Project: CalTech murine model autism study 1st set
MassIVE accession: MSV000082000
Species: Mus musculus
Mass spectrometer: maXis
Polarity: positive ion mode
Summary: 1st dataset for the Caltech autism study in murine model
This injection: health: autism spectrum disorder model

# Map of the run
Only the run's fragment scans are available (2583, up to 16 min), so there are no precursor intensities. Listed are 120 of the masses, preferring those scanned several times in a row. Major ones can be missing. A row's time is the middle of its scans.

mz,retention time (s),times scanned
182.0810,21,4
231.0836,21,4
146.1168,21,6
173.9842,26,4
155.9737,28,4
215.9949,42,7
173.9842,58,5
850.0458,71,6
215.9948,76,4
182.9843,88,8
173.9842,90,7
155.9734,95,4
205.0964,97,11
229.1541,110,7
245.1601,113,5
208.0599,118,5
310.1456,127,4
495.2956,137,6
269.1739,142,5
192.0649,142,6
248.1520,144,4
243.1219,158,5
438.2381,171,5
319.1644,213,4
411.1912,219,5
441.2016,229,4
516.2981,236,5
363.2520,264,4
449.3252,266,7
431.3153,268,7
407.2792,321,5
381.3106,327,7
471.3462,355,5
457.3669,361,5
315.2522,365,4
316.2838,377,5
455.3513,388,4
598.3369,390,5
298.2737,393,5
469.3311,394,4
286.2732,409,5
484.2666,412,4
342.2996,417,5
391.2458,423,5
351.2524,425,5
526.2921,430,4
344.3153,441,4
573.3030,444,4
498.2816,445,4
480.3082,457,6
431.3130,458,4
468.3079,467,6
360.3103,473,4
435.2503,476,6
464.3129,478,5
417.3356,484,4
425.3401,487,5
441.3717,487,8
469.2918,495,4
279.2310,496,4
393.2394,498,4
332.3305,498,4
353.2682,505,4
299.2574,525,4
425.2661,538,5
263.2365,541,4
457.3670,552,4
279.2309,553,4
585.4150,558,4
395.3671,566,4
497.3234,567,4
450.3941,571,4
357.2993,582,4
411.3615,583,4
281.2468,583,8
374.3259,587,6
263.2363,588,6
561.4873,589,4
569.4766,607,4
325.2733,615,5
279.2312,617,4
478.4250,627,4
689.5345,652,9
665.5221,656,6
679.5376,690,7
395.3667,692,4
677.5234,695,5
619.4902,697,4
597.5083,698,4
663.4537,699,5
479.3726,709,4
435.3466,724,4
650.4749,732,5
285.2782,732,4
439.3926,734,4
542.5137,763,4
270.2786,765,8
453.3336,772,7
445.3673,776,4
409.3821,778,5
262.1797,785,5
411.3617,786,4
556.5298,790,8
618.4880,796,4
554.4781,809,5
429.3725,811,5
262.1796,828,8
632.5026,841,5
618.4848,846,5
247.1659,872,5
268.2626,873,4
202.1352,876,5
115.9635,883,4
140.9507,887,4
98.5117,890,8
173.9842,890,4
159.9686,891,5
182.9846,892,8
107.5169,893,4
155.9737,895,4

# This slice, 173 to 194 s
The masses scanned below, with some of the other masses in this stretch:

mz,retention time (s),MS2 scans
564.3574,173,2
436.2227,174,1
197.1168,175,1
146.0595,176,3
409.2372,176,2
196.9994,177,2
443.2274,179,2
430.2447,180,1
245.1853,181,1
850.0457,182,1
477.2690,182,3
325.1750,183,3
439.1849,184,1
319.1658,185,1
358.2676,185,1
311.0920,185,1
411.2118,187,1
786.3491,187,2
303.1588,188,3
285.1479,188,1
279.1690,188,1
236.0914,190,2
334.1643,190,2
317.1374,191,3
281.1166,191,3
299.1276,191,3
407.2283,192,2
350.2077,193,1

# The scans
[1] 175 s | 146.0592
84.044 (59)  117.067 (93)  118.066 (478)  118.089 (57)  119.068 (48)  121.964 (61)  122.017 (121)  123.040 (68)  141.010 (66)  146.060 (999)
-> Composition C9H8NO+; not identified further. A better scan would help confirm this.

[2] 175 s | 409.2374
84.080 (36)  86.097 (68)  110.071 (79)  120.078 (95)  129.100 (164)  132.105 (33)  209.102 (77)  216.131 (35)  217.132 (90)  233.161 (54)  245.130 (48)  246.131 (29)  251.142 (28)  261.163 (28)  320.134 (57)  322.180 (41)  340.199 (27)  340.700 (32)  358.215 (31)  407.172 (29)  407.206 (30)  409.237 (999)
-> Fragments with one fitting formula: 110.071 C5H8N3+.

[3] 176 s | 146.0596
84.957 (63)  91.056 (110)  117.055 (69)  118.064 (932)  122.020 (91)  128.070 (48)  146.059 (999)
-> Composition C9H8NO+; not identified further. A better scan would help confirm this. Confidence 0.96.
Fragment ions:
  118.064 = C8H8N+ loss of CO
  146.059 = C9H8NO+ precursor

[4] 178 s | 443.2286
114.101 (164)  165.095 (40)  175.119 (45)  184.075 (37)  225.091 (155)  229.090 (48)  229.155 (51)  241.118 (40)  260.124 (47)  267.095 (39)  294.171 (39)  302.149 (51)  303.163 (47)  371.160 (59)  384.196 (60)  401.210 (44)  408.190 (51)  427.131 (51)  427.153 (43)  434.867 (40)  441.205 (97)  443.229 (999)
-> Losses from the precursor: H2O + NH3 to 408.190.

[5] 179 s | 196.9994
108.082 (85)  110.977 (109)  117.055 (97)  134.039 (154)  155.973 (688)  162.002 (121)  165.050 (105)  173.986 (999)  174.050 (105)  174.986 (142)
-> Likely inorganic or metal-containing ion. A better scan would help confirm this. Confidence 0.67.

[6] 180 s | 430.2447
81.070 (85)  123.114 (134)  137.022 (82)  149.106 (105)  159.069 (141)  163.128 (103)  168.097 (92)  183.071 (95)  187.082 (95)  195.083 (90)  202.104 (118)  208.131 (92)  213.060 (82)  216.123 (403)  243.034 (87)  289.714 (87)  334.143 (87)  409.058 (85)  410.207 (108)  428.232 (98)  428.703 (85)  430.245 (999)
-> Fragments with one fitting formula: 149.106 C9H13N2+, 81.070 C6H9+.

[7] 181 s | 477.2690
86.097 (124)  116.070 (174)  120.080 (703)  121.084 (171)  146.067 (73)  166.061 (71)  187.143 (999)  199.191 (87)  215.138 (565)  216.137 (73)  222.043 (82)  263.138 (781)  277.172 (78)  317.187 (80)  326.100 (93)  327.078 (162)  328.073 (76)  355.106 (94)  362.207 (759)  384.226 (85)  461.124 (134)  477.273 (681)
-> Fragments with one fitting formula: 120.080 C8H10N+, 116.070 C5H10NO2+.

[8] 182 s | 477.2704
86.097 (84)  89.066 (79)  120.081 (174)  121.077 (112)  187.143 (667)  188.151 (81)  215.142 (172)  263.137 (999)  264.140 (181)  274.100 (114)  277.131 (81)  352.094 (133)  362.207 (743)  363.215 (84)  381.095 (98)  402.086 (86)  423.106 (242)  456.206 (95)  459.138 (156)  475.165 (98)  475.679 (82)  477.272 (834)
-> Best ion formula, uncertain: C24H37N4O6+.

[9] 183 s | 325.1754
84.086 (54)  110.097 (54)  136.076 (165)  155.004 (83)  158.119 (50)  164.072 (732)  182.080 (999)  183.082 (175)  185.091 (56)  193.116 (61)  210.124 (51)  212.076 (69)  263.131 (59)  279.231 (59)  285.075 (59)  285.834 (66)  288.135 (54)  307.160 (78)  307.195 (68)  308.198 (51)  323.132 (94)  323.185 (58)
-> Best ion formula, uncertain: C16H25N2O5+.

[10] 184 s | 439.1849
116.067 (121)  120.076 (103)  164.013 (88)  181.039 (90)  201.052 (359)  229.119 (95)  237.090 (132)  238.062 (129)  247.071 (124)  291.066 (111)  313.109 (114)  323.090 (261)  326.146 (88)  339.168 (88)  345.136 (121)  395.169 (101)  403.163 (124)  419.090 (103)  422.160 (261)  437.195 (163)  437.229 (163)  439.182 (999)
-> Losses from the precursor: 2 H2O to 403.163.

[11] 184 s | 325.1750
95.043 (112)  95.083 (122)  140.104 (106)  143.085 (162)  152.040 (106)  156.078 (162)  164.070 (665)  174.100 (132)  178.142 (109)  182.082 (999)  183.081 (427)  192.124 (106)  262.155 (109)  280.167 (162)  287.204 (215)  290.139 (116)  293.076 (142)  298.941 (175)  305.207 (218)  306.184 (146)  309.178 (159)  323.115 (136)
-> Best ion formula, uncertain: C16H25N2O5+.

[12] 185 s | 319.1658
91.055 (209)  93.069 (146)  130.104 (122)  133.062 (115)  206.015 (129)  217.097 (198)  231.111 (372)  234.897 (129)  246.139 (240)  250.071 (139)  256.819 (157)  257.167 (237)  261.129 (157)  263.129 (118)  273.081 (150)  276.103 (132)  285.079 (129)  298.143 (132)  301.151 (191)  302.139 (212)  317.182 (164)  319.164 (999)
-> Losses from the precursor: NH3 to 302.139.

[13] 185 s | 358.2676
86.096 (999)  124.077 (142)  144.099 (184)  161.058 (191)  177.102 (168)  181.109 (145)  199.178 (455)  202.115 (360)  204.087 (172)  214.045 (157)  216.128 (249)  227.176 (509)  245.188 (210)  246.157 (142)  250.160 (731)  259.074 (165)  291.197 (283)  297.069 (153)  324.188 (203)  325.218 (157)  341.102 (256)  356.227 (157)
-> Fragments with one fitting formula: 86.096 C5H12N+.

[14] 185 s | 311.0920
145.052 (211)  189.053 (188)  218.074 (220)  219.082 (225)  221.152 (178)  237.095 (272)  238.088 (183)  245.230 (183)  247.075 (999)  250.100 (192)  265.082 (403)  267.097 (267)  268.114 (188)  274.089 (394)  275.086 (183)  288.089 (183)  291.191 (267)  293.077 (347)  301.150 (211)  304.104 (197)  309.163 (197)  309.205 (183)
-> Losses from the precursor: CH2O2 + H2O to 247.075.

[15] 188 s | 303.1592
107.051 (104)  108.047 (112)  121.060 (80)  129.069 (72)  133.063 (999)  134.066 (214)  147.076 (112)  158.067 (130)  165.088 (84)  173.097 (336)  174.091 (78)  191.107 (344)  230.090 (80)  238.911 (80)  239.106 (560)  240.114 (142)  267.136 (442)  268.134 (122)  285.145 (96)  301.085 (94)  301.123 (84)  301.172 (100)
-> Best ion formula, uncertain: C18H23O4+.

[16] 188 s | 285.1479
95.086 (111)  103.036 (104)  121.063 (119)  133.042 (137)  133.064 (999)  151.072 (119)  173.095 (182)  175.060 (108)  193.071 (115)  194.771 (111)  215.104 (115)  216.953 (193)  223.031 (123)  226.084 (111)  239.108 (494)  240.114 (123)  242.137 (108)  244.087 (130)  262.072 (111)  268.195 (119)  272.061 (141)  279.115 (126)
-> Composition C18H21O3+; not identified further.

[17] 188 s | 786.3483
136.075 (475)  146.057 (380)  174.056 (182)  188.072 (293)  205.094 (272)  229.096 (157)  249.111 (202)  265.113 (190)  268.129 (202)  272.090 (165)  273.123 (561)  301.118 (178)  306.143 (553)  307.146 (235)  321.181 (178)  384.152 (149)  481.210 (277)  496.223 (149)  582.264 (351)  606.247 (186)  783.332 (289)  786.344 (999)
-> Fragments with one fitting formula: 136.075 C8H10NO+.

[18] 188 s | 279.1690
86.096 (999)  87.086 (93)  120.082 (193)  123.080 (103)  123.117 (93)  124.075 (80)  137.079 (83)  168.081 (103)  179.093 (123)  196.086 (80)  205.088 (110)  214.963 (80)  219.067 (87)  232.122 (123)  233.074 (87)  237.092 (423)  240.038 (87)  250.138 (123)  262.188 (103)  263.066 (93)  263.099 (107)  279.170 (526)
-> Fragments with one fitting formula: 124.075 C7H10NO+, 123.080 C8H11O+, 86.096 C5H12N+.

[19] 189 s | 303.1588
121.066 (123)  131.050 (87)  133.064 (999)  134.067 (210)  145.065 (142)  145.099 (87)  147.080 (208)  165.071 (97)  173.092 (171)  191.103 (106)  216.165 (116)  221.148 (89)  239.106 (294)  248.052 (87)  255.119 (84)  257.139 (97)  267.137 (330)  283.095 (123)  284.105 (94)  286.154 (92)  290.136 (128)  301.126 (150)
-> [M+H]+ of C18H22O4; best candidate, uncertain: Enterodiol, OCC(Cc1cccc(O)c1)C(CO)Cc1cccc(O)c1. Confidence 0.58.
Ranked candidates for C18H22O4 [M+H]+:
  Enterodiol, OCC(Cc1cccc(O)c1)C(CO)Cc1cccc(O)c1 (58%)
  other (42%)
Fragment ions:
  133.064 = C9H9O+ loss of C9H14O3
  147.080 = C10H11O+ loss of C8H12O3
  239.106 = C16H15O2+
  267.137 = C18H19O2+ loss of 2 H2O

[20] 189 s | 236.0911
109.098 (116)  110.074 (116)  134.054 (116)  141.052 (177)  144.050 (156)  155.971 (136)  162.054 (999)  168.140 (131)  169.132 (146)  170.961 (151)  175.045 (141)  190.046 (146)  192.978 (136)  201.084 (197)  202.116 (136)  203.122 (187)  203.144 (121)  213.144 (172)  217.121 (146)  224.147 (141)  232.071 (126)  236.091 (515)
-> Best ion formula, uncertain: C12H14NO4+. Much of the strong signal is not assigned to this ion.

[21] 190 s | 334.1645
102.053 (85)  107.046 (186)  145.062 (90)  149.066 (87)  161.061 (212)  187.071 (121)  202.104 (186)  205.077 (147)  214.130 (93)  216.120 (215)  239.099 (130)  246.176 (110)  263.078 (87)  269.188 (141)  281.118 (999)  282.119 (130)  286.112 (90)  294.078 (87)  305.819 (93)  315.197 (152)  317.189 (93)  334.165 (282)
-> Composition C18H24NO5+; not identified further. A better scan would help confirm this. Much of the strong signal is not assigned to this ion.

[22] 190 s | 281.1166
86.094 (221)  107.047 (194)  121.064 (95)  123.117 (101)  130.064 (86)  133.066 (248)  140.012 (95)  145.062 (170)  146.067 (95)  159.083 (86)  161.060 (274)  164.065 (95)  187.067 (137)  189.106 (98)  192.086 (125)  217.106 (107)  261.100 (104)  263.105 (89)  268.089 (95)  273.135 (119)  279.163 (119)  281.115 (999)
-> Losses from the precursor: H2O to 263.105. Fragments with one fitting formula: 123.117 C9H15+, 121.064 C8H9O+.

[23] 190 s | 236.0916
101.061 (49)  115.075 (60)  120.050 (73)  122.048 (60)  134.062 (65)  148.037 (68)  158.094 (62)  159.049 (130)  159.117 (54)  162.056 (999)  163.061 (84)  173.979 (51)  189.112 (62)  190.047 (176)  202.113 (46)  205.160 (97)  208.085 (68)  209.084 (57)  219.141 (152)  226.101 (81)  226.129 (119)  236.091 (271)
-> Best ion formula, uncertain: C12H14NO4+. A better scan would help confirm this.

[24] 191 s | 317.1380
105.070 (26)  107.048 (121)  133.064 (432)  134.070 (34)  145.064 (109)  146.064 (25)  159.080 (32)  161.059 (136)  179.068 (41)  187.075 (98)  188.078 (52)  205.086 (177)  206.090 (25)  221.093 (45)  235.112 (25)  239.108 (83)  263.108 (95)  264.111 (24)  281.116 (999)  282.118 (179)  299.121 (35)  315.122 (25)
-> Likely formula C18H20O5 ([M+H]+, ion C18H21O5+). Confidence 0.98.
Fragment ions:
  107.048 = C7H7O+
  133.064 = C9H9O+ loss of C9H12O4
  145.064 = C10H9O+ loss of C8H12O4
  161.059 = C10H9O2+ loss of C8H12O3
  187.075 = C12H11O2+ loss of C6H10O3
  205.086 = C12H13O3+ loss of C6H8O2
  281.116 = C18H17O3+ loss of 2 H2O

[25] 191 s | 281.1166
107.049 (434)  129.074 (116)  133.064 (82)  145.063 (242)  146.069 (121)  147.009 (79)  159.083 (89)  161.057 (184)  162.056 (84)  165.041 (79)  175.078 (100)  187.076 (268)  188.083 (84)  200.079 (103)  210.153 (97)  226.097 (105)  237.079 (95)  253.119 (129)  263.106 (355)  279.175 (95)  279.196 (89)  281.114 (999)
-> Composition C18H17O3+; not identified further.

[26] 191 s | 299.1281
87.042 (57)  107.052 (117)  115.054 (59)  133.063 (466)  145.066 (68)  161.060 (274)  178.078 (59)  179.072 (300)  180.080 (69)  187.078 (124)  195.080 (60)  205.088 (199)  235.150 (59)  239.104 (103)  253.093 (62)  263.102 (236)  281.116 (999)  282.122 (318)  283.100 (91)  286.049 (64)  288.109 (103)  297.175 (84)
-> Elutes with scan 24, and together they fit one molecule, C18H20O5, as [M+H]+ there and [M+H-H2O]+ here. The ion is then C18H19O4+.

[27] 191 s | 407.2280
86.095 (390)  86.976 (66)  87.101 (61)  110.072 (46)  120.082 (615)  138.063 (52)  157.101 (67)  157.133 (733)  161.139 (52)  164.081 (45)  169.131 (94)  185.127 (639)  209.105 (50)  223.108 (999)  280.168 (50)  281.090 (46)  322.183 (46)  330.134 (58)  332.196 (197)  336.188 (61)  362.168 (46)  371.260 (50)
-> Likely formula C20H30N4O5 ([M+H]+, ion C20H31N4O5+). Confidence 0.95. Class: Polypeptides.
Ranked candidates for C20H30N4O5 [M+H]+:
  CC(C)CC(NC(=O)C(C)N)C(=O)NC(Cc1ccccc1)C(=O)NCC(=O)O (in silico) (15%)
  CCC(C)C(NC(=O)C(C)N)C(=O)NC(Cc1ccccc1)C(=O)NCC(=O)O (in silico) (5%)
  other (80%)
Fragment ions:
  86.095 = C5H12N+
  157.101 = C12H13+
  157.133 = C8H17N2O+
  161.139 = C6H17N4O+
  164.081 = C8H10N3O+
  185.127 = C9H17N2O2+
  280.168 = C19H22NO+
  332.196 = C18H26N3O3+ loss of C2H5NO2
  362.168 = C18H24N3O5+ loss of C2H7N

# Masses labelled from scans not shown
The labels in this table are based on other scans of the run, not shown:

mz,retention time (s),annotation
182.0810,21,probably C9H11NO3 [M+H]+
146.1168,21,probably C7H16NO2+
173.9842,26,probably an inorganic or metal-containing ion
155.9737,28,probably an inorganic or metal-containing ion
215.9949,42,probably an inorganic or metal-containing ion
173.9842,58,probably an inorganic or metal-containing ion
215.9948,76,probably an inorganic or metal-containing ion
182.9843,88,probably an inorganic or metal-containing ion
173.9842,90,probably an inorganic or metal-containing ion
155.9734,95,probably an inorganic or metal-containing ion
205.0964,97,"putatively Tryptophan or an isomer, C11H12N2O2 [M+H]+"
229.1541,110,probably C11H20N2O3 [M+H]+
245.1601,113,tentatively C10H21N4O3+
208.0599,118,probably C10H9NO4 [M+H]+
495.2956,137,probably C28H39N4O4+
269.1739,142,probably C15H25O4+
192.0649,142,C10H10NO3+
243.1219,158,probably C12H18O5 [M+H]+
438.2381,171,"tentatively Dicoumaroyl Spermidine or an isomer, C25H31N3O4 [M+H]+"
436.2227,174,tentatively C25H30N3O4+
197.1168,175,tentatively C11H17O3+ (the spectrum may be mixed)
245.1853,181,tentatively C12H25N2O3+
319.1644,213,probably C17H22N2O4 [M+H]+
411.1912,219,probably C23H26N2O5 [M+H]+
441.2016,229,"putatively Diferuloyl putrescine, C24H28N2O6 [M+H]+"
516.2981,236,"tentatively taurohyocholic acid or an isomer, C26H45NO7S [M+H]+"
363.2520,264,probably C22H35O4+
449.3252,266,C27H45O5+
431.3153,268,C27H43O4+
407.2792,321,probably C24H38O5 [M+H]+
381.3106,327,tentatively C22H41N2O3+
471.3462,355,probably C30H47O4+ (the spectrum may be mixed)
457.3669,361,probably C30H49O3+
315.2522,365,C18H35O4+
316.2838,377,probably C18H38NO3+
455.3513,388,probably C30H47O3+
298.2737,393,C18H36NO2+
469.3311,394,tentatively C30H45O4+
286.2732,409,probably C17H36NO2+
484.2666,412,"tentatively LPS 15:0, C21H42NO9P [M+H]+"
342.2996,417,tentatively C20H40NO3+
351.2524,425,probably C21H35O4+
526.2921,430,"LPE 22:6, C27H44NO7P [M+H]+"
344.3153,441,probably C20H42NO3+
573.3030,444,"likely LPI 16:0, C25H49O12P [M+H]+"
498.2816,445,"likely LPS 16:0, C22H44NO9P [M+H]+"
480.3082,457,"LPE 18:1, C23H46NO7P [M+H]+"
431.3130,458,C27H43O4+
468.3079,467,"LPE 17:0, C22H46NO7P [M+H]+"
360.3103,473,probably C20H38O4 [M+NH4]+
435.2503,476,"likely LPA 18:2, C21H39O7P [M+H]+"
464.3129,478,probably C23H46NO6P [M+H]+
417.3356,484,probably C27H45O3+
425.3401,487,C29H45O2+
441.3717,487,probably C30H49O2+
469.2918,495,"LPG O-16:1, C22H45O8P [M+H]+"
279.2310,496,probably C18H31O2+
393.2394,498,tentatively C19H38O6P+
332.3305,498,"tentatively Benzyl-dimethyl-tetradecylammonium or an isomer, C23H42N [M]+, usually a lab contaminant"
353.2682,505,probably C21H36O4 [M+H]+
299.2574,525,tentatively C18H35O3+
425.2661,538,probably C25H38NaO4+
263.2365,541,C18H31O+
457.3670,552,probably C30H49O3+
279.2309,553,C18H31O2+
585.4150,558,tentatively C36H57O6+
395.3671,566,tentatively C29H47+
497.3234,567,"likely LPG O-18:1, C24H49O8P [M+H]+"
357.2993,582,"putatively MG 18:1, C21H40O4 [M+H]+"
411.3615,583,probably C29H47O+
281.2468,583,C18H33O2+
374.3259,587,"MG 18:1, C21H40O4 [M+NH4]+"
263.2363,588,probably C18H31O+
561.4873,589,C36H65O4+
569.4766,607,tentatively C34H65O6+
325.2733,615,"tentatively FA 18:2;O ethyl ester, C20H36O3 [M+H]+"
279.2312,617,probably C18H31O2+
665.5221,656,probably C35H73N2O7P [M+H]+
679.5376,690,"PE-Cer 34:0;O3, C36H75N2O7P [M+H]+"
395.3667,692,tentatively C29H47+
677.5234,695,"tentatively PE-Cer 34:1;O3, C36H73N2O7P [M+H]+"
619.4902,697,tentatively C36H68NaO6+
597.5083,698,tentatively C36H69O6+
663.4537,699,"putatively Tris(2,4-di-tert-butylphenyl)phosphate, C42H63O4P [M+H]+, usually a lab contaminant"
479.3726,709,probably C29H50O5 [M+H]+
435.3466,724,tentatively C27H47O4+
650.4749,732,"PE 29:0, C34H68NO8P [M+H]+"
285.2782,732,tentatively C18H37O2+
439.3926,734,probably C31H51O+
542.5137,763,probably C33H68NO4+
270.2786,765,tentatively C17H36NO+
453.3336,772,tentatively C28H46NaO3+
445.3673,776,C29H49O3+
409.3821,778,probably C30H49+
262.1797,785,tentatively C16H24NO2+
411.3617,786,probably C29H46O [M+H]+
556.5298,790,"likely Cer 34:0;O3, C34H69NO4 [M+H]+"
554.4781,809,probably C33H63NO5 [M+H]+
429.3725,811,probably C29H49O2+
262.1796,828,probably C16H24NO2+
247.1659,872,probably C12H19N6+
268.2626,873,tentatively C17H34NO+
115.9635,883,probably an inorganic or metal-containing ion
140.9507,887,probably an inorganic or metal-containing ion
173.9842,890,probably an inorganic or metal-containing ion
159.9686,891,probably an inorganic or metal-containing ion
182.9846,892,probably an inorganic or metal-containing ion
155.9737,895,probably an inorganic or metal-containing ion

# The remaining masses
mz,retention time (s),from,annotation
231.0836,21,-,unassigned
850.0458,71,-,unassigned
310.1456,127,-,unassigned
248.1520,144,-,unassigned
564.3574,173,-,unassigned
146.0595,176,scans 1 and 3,probably C9H8NO+
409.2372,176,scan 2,unassigned
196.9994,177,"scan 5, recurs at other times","probably an inorganic or metal-containing ion (perhaps background, or a peak's tail)"
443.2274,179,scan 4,unassigned
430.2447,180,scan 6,unassigned
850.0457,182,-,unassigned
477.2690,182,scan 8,tentatively C24H37N4O6+
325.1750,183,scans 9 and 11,tentatively C16H25N2O5+
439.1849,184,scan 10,unassigned
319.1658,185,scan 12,unassigned
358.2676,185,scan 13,unassigned
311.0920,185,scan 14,unassigned
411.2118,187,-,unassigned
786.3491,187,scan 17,unassigned
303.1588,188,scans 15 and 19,"tentatively Enterodiol, C18H22O4 [M+H]+"
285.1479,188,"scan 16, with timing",probably [M+H-H2O]+ of the molecule that gives 303.1588 (tentatively Enterodiol)
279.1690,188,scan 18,unassigned
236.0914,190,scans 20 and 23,tentatively C12H14NO4+ (the spectrum may be mixed)
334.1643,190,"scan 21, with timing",probably [M+NH4]+ of the molecule that gives 317.1374 (C18H20O5)
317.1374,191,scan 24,probably C18H20O5 [M+H]+
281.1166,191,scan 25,probably C18H17O3+
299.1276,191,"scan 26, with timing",probably [M+H-H2O]+ of the molecule that gives 317.1374 (C18H20O5)
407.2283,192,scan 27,probably C20H30N4O5 [M+H]+
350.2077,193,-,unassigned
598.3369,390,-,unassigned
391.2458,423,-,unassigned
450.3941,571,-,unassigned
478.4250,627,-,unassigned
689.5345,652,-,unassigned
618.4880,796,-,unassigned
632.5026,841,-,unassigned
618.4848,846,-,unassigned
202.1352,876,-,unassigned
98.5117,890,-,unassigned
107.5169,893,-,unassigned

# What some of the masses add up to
- At 188 s, 2 masses probably come from one molecule, tentatively Enterodiol (C18H22O4): 303.1588 [M+H]+ and 285.1479 [M+H-H2O]+.
- At 191 s, 3 masses probably come from one molecule, C18H20O5: 317.1374 [M+H]+, 334.1643 [M+NH4]+ and 299.1276 [M+H-H2O]+.